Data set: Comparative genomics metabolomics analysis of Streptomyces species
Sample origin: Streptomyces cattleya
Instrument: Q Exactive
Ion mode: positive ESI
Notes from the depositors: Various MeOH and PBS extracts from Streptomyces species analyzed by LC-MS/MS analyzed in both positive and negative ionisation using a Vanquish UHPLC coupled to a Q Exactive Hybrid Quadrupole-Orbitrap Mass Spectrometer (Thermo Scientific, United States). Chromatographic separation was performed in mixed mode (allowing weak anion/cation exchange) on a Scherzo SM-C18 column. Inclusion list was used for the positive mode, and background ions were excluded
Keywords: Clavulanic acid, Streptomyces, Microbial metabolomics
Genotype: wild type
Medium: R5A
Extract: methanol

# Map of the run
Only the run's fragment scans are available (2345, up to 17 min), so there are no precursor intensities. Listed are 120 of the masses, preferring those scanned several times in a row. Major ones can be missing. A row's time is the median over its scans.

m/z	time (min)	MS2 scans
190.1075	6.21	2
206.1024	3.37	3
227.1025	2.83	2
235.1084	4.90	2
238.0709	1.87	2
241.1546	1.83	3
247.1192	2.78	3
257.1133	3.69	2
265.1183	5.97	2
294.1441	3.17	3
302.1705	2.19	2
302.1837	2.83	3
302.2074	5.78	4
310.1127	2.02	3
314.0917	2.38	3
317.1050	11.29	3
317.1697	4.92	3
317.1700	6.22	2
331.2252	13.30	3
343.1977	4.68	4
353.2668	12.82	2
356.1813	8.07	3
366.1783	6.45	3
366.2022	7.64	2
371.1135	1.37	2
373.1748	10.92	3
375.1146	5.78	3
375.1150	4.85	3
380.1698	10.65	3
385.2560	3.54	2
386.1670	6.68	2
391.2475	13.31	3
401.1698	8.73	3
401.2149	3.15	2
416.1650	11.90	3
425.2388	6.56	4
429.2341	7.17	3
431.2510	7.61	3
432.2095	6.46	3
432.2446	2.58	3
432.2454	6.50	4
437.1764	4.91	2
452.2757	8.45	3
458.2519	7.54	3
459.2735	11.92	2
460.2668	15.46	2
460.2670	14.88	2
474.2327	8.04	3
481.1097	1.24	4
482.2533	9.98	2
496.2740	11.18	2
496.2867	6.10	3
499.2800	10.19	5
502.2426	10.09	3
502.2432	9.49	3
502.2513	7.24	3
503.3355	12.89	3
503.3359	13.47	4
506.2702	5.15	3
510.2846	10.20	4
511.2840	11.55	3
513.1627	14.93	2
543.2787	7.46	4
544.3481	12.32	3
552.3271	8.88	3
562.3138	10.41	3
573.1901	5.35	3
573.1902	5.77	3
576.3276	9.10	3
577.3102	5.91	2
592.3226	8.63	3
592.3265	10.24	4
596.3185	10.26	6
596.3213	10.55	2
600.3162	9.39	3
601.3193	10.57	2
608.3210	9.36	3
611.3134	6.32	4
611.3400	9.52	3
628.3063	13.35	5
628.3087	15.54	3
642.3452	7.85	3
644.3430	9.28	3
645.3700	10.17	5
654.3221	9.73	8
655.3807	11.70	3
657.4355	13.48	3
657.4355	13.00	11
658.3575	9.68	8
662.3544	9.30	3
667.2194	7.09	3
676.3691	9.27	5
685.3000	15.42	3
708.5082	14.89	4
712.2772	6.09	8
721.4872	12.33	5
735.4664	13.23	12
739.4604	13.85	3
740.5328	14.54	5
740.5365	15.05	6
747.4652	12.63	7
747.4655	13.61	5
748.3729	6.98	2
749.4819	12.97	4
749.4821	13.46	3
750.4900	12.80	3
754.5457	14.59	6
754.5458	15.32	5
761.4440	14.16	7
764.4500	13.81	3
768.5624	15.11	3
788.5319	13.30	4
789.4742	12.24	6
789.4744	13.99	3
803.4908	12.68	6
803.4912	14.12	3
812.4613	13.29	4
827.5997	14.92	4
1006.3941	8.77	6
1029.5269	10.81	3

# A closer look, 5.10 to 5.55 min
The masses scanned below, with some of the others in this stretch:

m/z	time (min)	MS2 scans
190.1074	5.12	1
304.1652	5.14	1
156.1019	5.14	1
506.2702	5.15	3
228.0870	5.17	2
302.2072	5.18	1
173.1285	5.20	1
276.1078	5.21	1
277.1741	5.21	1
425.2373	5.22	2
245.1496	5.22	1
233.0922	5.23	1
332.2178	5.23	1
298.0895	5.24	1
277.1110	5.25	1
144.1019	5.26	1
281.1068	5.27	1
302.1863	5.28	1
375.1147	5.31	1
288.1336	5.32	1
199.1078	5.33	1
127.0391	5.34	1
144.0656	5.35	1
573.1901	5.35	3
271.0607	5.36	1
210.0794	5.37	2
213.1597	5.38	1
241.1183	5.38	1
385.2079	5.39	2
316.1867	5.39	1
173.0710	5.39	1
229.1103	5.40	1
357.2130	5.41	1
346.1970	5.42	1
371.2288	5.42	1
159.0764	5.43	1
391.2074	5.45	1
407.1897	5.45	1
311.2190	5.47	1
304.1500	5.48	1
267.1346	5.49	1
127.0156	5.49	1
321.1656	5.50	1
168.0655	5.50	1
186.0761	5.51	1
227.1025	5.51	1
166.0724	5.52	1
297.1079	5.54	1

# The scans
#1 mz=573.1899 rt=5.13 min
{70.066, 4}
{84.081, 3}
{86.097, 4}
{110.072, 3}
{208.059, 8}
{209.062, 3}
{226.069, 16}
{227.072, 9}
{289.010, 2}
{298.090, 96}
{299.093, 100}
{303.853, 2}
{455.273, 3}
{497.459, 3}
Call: C22H34N2NaO14+; most likely C11H17NO7 as [2M+Na]+. No structure assigned. This ion alone may not settle the call. Confidence 0.76.
Assigned peaks: 70.066 C4H8N+; 208.059 C8H11NNaO4+; 226.069 C8H13NNaO5+; 227.072 C14H11O3+; 298.090 C11H17NNaO7+

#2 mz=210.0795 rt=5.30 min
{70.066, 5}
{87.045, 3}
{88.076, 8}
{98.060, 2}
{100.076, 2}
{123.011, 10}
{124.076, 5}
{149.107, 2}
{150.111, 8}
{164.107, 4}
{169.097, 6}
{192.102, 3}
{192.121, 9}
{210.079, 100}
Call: [M+H]+ of C7H15NO4S, probably 3[N-Morpholino]propane sulfonic acid, O=S(=O)(O)CCCN1CCOCC1. Confidence 0.88.
Assigned peaks: 70.066 C4H8N+; 87.045 C4H7O2+; 88.076 C4H10NO+; 98.060 C5H8NO+; 100.076 C5H10NO+ methylene-morpholinium; 123.011 C3H7O3S+ (loss of C4H9NO); 124.076 C7H10NO+; 210.079 C7H16NO4S+ (precursor)
Structure candidates for C7H15NO4S [M+H]+, most likely first: 88% 3[N-Morpholino]propane sulfonic acid, O=S(=O)(O)CCCN1CCOCC1; 12% not listed

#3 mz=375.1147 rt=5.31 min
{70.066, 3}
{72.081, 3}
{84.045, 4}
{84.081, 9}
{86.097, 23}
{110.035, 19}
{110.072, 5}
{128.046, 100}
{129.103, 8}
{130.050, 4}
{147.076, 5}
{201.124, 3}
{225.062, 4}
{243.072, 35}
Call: [M+H]+ of C13H18N4O9; best candidate, uncertain: Nc1c(C(=O)NC(CC(=O)O)C(=O)O)ncn1C1OC(CO)C(O)C1O. Confidence 0.64.
Assigned peaks: 84.045 C4H6NO+; 84.081 C5H10N+; 86.097 C5H12N+; 110.035 C4H4N3O+; 110.072 C5H8N3+; 128.046 C4H6N3O2+; 129.103 C6H13N2O+; 147.076 C5H11N2O3+; 243.072 C8H11N4O5+
Structure candidates for C13H18N4O9 [M+H]+, most likely first: 64% Nc1c(C(=O)NC(CC(=O)O)C(=O)O)ncn1C1OC(CO)C(O)C1O; 36% not listed

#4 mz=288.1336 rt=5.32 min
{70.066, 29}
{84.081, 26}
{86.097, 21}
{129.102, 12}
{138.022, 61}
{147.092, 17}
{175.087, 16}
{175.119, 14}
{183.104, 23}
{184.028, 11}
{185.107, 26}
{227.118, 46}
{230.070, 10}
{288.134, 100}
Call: Fragments with one fitting formula: 147.092 C9H11N2+, 129.102 C6H13N2O+, 86.097 C5H12N+, 84.081 C5H10N+. Possible markers: 86.097 (leucine or isoleucine immonium), 84.081 (lysine or pipecolate immonium). Formula: undetermined. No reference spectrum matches.

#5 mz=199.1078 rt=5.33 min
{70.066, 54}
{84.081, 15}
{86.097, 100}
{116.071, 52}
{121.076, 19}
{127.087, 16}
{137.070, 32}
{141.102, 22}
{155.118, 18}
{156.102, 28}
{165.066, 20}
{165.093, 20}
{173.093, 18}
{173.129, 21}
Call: C9H15N2O3+; most likely C9H14N2O3 as [M+H]+. No structure assigned. Confidence 0.84.
Assigned peaks: 70.066 C4H8N+; 84.081 C5H10N+; 86.097 C5H12N+; 116.071 C5H10NO2+ (loss of C4H5NO); 121.076 C7H9N2+ (loss of C2H6O3); 127.087 C6H11N2O+ (loss of C3H4O2); 141.102 C7H13N2O+ (loss of C2H2O2); 155.118 C8H15N2O+ (loss of CO2); 156.102 C8H14NO2+ (loss of HNCO); 165.066 C8H9N2O2+; 173.093 C7H13N2O3+ (loss of C2H2)

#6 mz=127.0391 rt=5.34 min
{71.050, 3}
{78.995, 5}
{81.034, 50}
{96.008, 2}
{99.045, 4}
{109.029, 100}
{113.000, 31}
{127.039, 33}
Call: The ion is C6H7O3+. Confidence 1.00.
Assigned peaks: 81.034 C5H5O+ (loss of CH2O2); 99.045 C5H7O2+ (loss of CO); 109.029 C6H5O2+ (loss of H2O); 127.039 C6H7O3+ (precursor)

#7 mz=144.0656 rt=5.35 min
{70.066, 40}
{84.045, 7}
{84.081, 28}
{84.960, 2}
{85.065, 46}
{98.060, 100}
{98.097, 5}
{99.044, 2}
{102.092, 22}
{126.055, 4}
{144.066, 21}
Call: The ion is C6H10NO3+. Confidence 0.99.
Assigned peaks: 70.066 C4H8N+ (loss of C2H2O3); 84.045 C4H6NO+ (loss of C2H4O2); 85.065 C5H9O+ (loss of CHNO2); 98.060 C5H8NO+ (loss of CH2O2); 144.066 C6H10NO3+ (precursor)
Structure candidates for C6H11NO4 [M+H-H2O]+, most likely first: 8% Aminoadipate, NC(CCCC(=O)O)C(=O)O; 5% 2-Amino-3-methylpentanedioic acid, CC(CC(=O)O)C(N)C(=O)O; 87% not listed

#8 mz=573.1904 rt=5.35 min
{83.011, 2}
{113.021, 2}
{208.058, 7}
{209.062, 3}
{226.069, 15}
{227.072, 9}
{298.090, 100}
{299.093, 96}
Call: C22H34N2NaO14+; most likely C11H17NO7 as [2M+Na]+. No structure assigned. This ion alone may not settle the call. Confidence 0.81.
Assigned peaks: 208.058 C8H11NNaO4+; 226.069 C8H13NNaO5+; 298.090 C11H17NNaO7+

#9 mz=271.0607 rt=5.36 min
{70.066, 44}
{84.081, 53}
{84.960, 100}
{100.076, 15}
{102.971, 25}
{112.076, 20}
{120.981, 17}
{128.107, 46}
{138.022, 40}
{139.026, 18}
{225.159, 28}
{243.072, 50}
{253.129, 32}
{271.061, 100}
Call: Fragments with one fitting formula: 112.076 C6H10NO+, 100.076 C5H10NO+, 84.081 C5H10N+. Possible markers: 84.081 (lysine or pipecolate immonium). Formula: undetermined. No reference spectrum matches.

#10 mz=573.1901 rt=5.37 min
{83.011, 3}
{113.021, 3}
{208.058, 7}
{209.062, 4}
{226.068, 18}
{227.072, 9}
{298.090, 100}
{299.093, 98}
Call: C22H34N2NaO14+; most likely C11H17NO7 as [2M+Na]+. No structure assigned. This ion alone may not settle the call. Confidence 0.84.
Assigned peaks: 208.058 C8H11NNaO4+; 226.068 C8H13NNaO5+; 227.072 C14H11O3+; 298.090 C11H17NNaO7+; 299.093 C17H15O5+

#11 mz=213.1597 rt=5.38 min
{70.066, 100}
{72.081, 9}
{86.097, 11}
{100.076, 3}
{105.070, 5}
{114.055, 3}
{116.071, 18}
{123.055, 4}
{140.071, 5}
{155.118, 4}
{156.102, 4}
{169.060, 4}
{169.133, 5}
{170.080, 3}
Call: The ion is C11H21N2O2+. Confidence 0.99. Class: Carboxylic acids and derivatives.
Assigned peaks: 70.066 C4H8N+; 72.081 C4H10N+; 86.097 C5H12N+; 105.070 C8H9+; 116.071 C5H10NO2+ (loss of C6H11N); 140.071 C7H10NO2+ (loss of C4H11N); 156.102 C8H14NO2+ (loss of C3H7N); 169.133 C9H17N2O+ (loss of C2H4O)

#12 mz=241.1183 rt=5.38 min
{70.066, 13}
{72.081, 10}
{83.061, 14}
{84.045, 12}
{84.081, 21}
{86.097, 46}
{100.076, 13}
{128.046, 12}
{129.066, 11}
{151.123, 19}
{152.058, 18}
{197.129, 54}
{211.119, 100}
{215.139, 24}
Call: Ion formula probably C11H17N2O4+. Confidence 0.58.
Assigned peaks: 70.066 C4H8N+; 72.081 C4H10N+; 83.061 C4H7N2+; 84.045 C4H6NO+; 84.081 C5H10N+; 86.097 C5H12N+; 100.076 C5H10NO+; 129.066 C5H9N2O2+; 151.123 C9H15N2+ (loss of C2H2O4); 152.058 C7H8N2O2+•; 197.129 C10H17N2O2+ (loss of CO2)

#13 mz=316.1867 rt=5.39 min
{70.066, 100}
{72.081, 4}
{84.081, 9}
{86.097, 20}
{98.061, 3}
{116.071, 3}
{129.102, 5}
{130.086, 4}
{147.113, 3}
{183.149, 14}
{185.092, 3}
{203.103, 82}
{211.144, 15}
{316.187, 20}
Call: [M+H]+ of C14H25N3O5; a weak lead is Leu-Pro-Ser, CC(C)CC(N)C(=O)N1CCCC1C(=O)NC(CO)C(=O)O or something close to it. Confidence 0.52. Class: Polypeptides.
Assigned peaks: 70.066 C4H8N+; 84.081 C5H10N+; 86.097 C5H12N+; 129.102 C6H13N2O+; 130.086 C6H12NO2+; 183.149 C10H19N2O+; 203.103 C8H15N2O4+; 211.144 C11H19N2O2+; 316.187 C14H26N3O5+ (precursor)

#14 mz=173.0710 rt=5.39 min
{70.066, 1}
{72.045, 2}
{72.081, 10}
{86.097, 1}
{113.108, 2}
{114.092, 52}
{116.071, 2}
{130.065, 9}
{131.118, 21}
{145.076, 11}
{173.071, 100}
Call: Ion formula probably C10H9N2O+. This ion alone may not settle the call.

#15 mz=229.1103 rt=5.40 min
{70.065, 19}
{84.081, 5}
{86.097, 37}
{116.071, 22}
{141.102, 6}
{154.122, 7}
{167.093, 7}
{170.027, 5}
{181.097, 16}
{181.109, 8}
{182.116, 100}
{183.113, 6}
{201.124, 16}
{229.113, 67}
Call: Fragments with one fitting formula: 167.093 C7H11N4O+, 141.102 C7H13N2O+, 86.097 C5H12N+, 84.081 C5H10N+, 70.065 C4H8N+. Possible markers: 86.097 (leucine or isoleucine immonium), 70.065 (proline immonium). Formula: undetermined. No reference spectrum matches.

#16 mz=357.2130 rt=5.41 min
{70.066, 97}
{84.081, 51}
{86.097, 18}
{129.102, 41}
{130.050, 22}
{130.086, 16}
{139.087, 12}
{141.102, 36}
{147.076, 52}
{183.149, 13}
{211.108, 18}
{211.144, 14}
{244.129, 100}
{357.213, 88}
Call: C16H29N4O5+; most likely C16H28N4O5 as [M+H]+. No structure assigned. Confidence 0.96.
Assigned peaks: 70.066 C4H8N+; 84.081 C5H10N+; 86.097 C5H12N+; 129.102 C6H13N2O+; 130.050 C5H8NO3+; 130.086 C6H12NO2+; 139.087 C7H11N2O+; 141.102 C7H13N2O+; 147.076 C5H11N2O3+; 183.149 C10H19N2O+; 211.108 C10H15N2O3+; 211.144 C11H19N2O2+; 244.129 C10H18N3O4+; 357.213 C16H29N4O5+ (precursor)

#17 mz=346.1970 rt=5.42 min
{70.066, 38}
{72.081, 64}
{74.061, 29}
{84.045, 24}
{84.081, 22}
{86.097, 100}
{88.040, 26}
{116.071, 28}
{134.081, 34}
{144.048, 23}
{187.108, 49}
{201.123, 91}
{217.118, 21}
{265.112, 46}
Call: C15H28N3O6+; most likely C15H27N3O6 as [M+H]+. No structure assigned. Confidence 0.72.
Assigned peaks: 70.066 C4H8N+; 72.081 C4H10N+; 74.061 C3H8NO+; 84.045 C4H6NO+; 84.081 C5H10N+; 86.097 C5H12N+; 88.040 C3H6NO2+; 116.071 C5H10NO2+; 134.081 C5H12NO3+; 187.108 C8H15N2O3+; 201.123 C9H17N2O3+; 217.118 C9H17N2O4+
Structure candidates for C15H27N3O6 [M+H]+, most likely first: 15% Leu-Asp-Val, CC(C)CC(N)C(=O)NC(CC(=O)O)C(=O)NC(C(=O)O)C(C)C; 6% Asp-Ile-Val, CCC(C)C(NC(=O)C(N)CC(=O)O)C(=O)NC(C(=O)O)C(C)C; 5% Ile-Asp-Val, CCC(C)C(N)C(=O)NC(CC(=O)O)C(=O)NC(C(=O)O)C(C)C; 5% Asp-Leu-Val, CC(C)CC(NC(=O)C(N)CC(=O)O)C(=O)NC(C(=O)O)C(C)C; 4% Val-Asp-Ile, CCC(C)C(NC(=O)C(CC(=O)O)NC(=O)C(N)C(C)C)C(=O)O; 65% not listed

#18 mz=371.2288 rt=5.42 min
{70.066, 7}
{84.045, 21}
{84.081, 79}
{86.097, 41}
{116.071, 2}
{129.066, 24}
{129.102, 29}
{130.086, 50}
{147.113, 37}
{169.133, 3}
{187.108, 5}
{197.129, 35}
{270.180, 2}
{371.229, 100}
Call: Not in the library, but it fragments like PyroGlu-Pro-Lys (NCCCCC(NC(=O)C1CCCN1C(=O)C1CCC(=O)N1)C(=O)O) offset by +16.0313 = +CH4. Ion C17H31N4O5+, neutral C17H30N4O5. The scaffold is a hypothesis.
Assigned peaks: 70.066 C4H8N+; 84.045 C4H6NO+; 84.081 C5H10N+; 86.097 C5H12N+; 129.102 C6H13N2O+; 130.086 C6H12NO2+; 147.113 C6H15N2O2+; 197.129 C10H17N2O2+; 371.229 C17H31N4O5+ (precursor)

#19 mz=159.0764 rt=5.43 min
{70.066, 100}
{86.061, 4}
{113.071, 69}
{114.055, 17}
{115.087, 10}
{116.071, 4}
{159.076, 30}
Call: C6H11N2O3+; most likely C6H10N2O3 as [M+H]+. No structure assigned. Confidence 0.86. Class: Carboxylic acids and derivatives.
Assigned peaks: 70.066 C4H8N+ (loss of C2H3NO3); 86.061 C4H8NO+ (loss of C2H3NO2); 113.071 C5H9N2O+ (loss of CH2O2); 114.055 C5H8NO2+ (loss of CH3NO); 115.087 C5H11N2O+ (loss of CO2); 159.076 C6H11N2O3+ (precursor)
Structure candidates for C6H10N2O3 [M+H]+, most likely first: 9% NC(CCCN=C=O)C(=O)O (in silico); 7% 2-oxo-1,3-diazepane-4-carboxylic acid, O=C1NCCCC(C(=O)O)N1; 84% not listed

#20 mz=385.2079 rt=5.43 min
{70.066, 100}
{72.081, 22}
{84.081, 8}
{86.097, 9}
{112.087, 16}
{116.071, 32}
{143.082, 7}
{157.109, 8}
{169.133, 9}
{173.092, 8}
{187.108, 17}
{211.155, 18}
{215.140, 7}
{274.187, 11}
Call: Ion formula probably C17H29N4O6+. Confidence 0.60.
Assigned peaks: 70.066 C4H8N+; 72.081 C4H10N+; 84.081 C5H10N+; 86.097 C5H12N+; 112.087 C5H10N3+; 116.071 C5H10NO2+; 143.082 C6H11N2O2+; 157.109 C6H13N4O+; 169.133 C9H17N2O+; 173.092 C7H13N2O3+; 187.108 C8H15N2O3+; 211.155 C10H19N4O+; 215.140 C10H19N2O3+
Structure candidates for C17H28N4O6 [M+H]+, most likely first: 20% CC(NC(=O)C(NC(=O)C1CCCN1)C(C)O)C(=O)N1CCCC1C(=O)O; 3% CC(NC(=O)C1CCCN1C(=O)C(NC(=O)C1CCCN1)C(C)O)C(=O)O (in silico); 77% not listed

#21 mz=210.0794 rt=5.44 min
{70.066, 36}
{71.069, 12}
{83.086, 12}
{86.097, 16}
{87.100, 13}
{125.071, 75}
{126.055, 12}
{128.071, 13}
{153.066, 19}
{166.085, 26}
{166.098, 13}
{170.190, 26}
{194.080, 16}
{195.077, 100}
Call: The ion is C7H16NO4S+. This scan alone may not settle the call. Much of the strong signal is not assigned to this ion.

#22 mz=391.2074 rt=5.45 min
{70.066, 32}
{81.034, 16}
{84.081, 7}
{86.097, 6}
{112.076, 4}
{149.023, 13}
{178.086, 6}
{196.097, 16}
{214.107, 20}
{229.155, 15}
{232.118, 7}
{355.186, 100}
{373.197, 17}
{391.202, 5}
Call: C17H31N2O8+; most likely C17H30N2O8 as [M+H]+. No structure assigned. Confidence 0.98. Class: Carboxylic acids and derivatives.
Assigned peaks: 70.066 C4H8N+; 81.034 C5H5O+; 84.081 C5H10N+; 86.097 C5H12N+; 112.076 C6H10NO+; 149.023 C8H5O3+; 178.086 C10H12NO2+; 196.097 C10H14NO3+; 214.107 C10H16NO4+; 229.155 C11H21N2O3+; 232.118 C10H18NO5+; 355.186 C17H27N2O6+ (loss of 2 H2O); 373.197 C17H29N2O7+ (loss of H2O)
Structure candidates for C17H30N2O8 [M+H]+, most likely first: 6% CC(C)CC(NC(=O)C1CCCN1CC(=O)C(O)C(O)C(O)CO)C(=O)O (in silico); 5% CCC(C)C(NC(=O)C1CCCN1CC(=O)C(O)C(O)C(O)CO)C(=O)O (in silico); 89% not listed

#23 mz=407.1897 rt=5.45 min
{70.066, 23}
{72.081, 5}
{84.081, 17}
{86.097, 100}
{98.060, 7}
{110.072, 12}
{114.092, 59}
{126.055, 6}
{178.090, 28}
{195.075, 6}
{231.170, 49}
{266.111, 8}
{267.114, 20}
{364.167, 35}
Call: Fragments with one fitting formula: 126.055 C6H8NO2+, 114.092 C6H12NO+, 110.072 C5H8N3+, 98.060 C5H8NO+, 86.097 C5H12N+, 84.081 C5H10N+. Possible markers: 86.097 (leucine or isoleucine immonium), 84.081 (lysine or pipecolate immonium). Formula: undetermined. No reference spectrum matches.

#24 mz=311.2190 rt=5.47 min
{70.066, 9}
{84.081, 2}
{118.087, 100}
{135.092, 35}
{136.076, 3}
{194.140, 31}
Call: Fragments with one fitting formula: 135.092 C8H11N2+, 118.087 C5H12NO2+. Ranked ion formulas (unconfirmed): C14H27N6O2+ 0.37. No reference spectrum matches.

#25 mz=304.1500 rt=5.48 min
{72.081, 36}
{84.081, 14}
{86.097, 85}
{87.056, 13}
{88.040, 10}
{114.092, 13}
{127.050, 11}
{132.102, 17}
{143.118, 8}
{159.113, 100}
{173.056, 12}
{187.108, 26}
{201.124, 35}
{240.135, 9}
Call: C12H22N3O6+; most likely C12H21N3O6 as [M+H]+. No structure assigned. Confidence 0.93.
Assigned peaks: 72.081 C4H10N+; 84.081 C5H10N+; 86.097 C5H12N+; 87.056 C3H7N2O+; 88.040 C3H6NO2+; 114.092 C6H12NO+; 127.050 C5H7N2O2+; 132.102 C6H14NO2+; 143.118 C7H15N2O+; 159.113 C7H15N2O2+; 173.056 C6H9N2O4+; 187.108 C8H15N2O3+; 201.124 C9H17N2O3+; 240.135 C11H18N3O3+ (loss of CH2O2 + H2O)
Structure candidates for C12H21N3O6 [M+H]+, most likely first: 9% Asp-Gly-Ile, CCC(C)C(NC(=O)CNC(=O)C(N)CC(=O)O)C(=O)O; 5% Asp-Gly-Leu, CC(C)CC(NC(=O)CNC(=O)C(N)CC(=O)O)C(=O)O; 3% Gly-Asp-Ile, CCC(C)C(NC(=O)C(CC(=O)O)NC(=O)CN)C(=O)O; 83% not listed

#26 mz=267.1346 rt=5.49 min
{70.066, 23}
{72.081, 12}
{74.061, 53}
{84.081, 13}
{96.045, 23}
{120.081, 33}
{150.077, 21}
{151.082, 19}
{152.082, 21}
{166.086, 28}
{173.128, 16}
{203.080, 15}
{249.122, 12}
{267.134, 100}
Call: [M+H]+ of C13H18N2O4; a weak lead is H-Thr-Phe-OH, CC(O)C(N)C(=O)NC(Cc1ccccc1)C(=O)O or something close to it. Confidence 0.58. Class: Carboxylic acids and derivatives.
Assigned peaks: 70.066 C4H8N+; 72.081 C4H10N+; 74.061 C3H8NO+; 84.081 C5H10N+; 96.045 C5H6NO+; 120.081 C8H10N+; 166.086 C9H12NO2+; 267.134 C13H19N2O4+ (precursor)
Structure candidates for C13H18N2O4 [M+H]+, most likely first: 43% H-Thr-Phe-OH, CC(O)C(N)C(=O)NC(Cc1ccccc1)C(=O)O; 57% not listed

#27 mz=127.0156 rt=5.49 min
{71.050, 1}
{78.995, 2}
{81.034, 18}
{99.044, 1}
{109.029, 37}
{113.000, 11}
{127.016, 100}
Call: The ion is C2H8O4P+.

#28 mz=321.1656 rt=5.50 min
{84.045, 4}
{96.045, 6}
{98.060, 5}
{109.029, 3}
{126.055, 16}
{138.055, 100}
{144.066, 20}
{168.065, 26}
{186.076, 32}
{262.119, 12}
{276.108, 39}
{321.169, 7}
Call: The ion is C13H25N2O7+. Confidence 1.00. Class: Organooxygen compounds.
Assigned peaks: 96.045 C5H6NO+; 98.060 C5H8NO+; 126.055 C6H8NO2+; 138.055 C7H8NO2+; 144.066 C6H10NO3+; 168.065 C8H10NO3+; 186.076 C8H12NO4+; 276.108 C11H18NO7+ (loss of C2H7N); 321.169 C13H25N2O7+ (precursor)

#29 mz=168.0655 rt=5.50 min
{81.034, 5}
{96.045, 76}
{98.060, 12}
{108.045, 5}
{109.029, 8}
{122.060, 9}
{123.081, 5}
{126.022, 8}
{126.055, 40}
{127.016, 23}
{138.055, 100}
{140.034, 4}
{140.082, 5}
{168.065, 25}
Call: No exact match. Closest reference: N-acetylglucosamine, CC(=O)NC1C(O)OC(CO)C(O)C1O ([M+H-2H2O]+ 186.0761), shifted by -18.0106 (-H2O). Ion formula C8H10NO3+. The scaffold is a hypothesis.
Assigned peaks: 81.034 C5H5O+ (loss of C3H5NO2); 96.045 C5H6NO+ (loss of C3H4O2); 98.060 C5H8NO+ (loss of C3H2O2); 108.045 C6H6NO+ (loss of C2H4O2); 109.029 C6H5O2+ (loss of C2H5NO); 126.055 C6H8NO2+ (loss of C2H2O); 138.055 C7H8NO2+ (loss of CH2O); 168.065 C8H10NO3+ (precursor)

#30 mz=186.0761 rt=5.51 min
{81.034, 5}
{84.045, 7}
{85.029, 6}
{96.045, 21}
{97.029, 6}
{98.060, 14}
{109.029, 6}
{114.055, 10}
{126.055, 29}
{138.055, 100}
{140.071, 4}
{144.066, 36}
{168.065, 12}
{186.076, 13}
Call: The ion is C8H12NO4+. Confidence 1.00.
Assigned peaks: 81.034 C5H5O+; 84.045 C4H6NO+; 85.029 C4H5O2+; 96.045 C5H6NO+ (loss of C3H6O3); 97.029 C5H5O2+ (loss of C3H7NO2); 98.060 C5H8NO+ (loss of C3H4O3); 109.029 C6H5O2+ (loss of C2H7NO2); 114.055 C5H8NO2+ (loss of C3H4O2); 126.055 C6H8NO2+ (loss of C2H4O2); 138.055 C7H8NO2+ (loss of CH4O2); 140.071 C7H10NO2+ (loss of CH2O2); 144.066 C6H10NO3+ (loss of C2H2O); 168.065 C8H10NO3+ (loss of H2O); 186.076 C8H12NO4+ (precursor)

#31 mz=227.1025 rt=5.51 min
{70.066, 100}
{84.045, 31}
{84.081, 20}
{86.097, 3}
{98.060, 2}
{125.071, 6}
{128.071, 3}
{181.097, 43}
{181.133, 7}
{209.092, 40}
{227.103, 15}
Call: [M+H]+ of C10H14N2O4; a weak lead is Cyclo(Pro-Glu), O=C(O)CCC1NC(=O)C2CCCN2C1=O or something close to it. Confidence 0.50.
Assigned peaks: 70.066 C4H8N+; 84.045 C4H6NO+; 84.081 C5H10N+; 125.071 C6H9N2O+; 181.097 C9H13N2O2+ (loss of CH2O2); 209.092 C10H13N2O3+ (loss of H2O); 227.103 C10H15N2O4+ (precursor)
Structure candidates for C10H14N2O4 [M+H]+, most likely first: 37% Cyclo(Pro-Glu), O=C(O)CCC1NC(=O)C2CCCN2C1=O; 4% CC(C(=O)O)N1CC(=O)N2CCCC2C1=O; 59% not listed

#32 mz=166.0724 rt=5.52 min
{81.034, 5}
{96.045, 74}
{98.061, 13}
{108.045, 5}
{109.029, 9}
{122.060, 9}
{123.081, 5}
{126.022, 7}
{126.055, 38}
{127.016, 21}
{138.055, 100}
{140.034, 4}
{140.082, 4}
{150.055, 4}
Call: Ion formula probably C6H8N5O+. This scan alone may not settle the call.

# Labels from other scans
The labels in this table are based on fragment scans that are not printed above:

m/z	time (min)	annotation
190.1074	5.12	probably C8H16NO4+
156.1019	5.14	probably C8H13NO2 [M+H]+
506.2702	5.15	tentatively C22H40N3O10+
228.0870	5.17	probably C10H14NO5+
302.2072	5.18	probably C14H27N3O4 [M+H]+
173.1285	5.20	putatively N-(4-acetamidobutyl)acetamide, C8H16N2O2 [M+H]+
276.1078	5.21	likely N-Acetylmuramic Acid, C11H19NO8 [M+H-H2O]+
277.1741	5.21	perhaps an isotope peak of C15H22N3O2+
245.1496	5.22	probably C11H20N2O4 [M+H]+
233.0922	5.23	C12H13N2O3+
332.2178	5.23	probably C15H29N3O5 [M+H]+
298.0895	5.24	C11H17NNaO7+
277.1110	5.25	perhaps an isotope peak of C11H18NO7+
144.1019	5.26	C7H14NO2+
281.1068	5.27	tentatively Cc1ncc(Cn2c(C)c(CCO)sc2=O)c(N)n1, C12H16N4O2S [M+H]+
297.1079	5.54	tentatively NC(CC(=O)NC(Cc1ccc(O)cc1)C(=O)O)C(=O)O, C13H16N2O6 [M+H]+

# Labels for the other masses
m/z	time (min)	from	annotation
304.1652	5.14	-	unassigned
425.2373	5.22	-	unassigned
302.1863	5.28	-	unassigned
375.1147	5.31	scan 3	tentatively Nc1c(C(=O)NC(CC(=O)O)C(=O)O)ncn1C1OC(CO)C(O)C1O, C13H18N4O9 [M+H]+
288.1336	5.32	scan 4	unassigned
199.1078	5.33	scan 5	probably C9H14N2O3 [M+H]+
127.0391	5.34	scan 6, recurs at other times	C6H7O3+ (perhaps background, or a peak's tail)
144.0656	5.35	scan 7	C6H10NO3+
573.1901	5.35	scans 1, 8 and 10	probably C11H17NO7 [2M+Na]+
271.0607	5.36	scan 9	unassigned
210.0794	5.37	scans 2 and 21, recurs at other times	likely 3[N-Morpholino]propane sulfonic acid, C7H15NO4S [M+H]+, usually a lab contaminant (perhaps background, or a peak's tail)
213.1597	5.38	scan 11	C11H21N2O2+
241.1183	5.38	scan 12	tentatively C11H17N2O4+
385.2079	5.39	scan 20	tentatively C17H29N4O6+
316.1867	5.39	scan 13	tentatively Leu-Pro-Ser or an isomer, C14H25N3O5 [M+H]+
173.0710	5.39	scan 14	tentatively C10H9N2O+
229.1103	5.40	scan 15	unassigned
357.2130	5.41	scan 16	probably C16H28N4O5 [M+H]+
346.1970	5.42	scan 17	probably C15H27N3O6 [M+H]+
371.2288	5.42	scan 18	C17H31N4O5+
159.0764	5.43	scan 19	probably C6H10N2O3 [M+H]+
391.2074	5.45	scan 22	probably C17H30N2O8 [M+H]+
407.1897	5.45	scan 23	unassigned
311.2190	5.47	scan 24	unassigned
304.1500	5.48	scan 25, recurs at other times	probably C12H21N3O6 [M+H]+ (perhaps background, or a peak's tail)
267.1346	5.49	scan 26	tentatively H-Thr-Phe-OH or an isomer, C13H18N2O4 [M+H]+
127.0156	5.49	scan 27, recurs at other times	probably C2H8O4P+ (perhaps background, or a peak's tail)
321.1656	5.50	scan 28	C13H25N2O7+
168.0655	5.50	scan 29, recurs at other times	C8H10NO3+ (perhaps background, or a peak's tail)
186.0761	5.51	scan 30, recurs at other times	C8H12NO4+ (perhaps background, or a peak's tail)
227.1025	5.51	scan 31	tentatively Cyclo(Pro-Glu) or an isomer, C10H14N2O4 [M+H]+
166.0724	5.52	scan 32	tentatively C6H8N5O+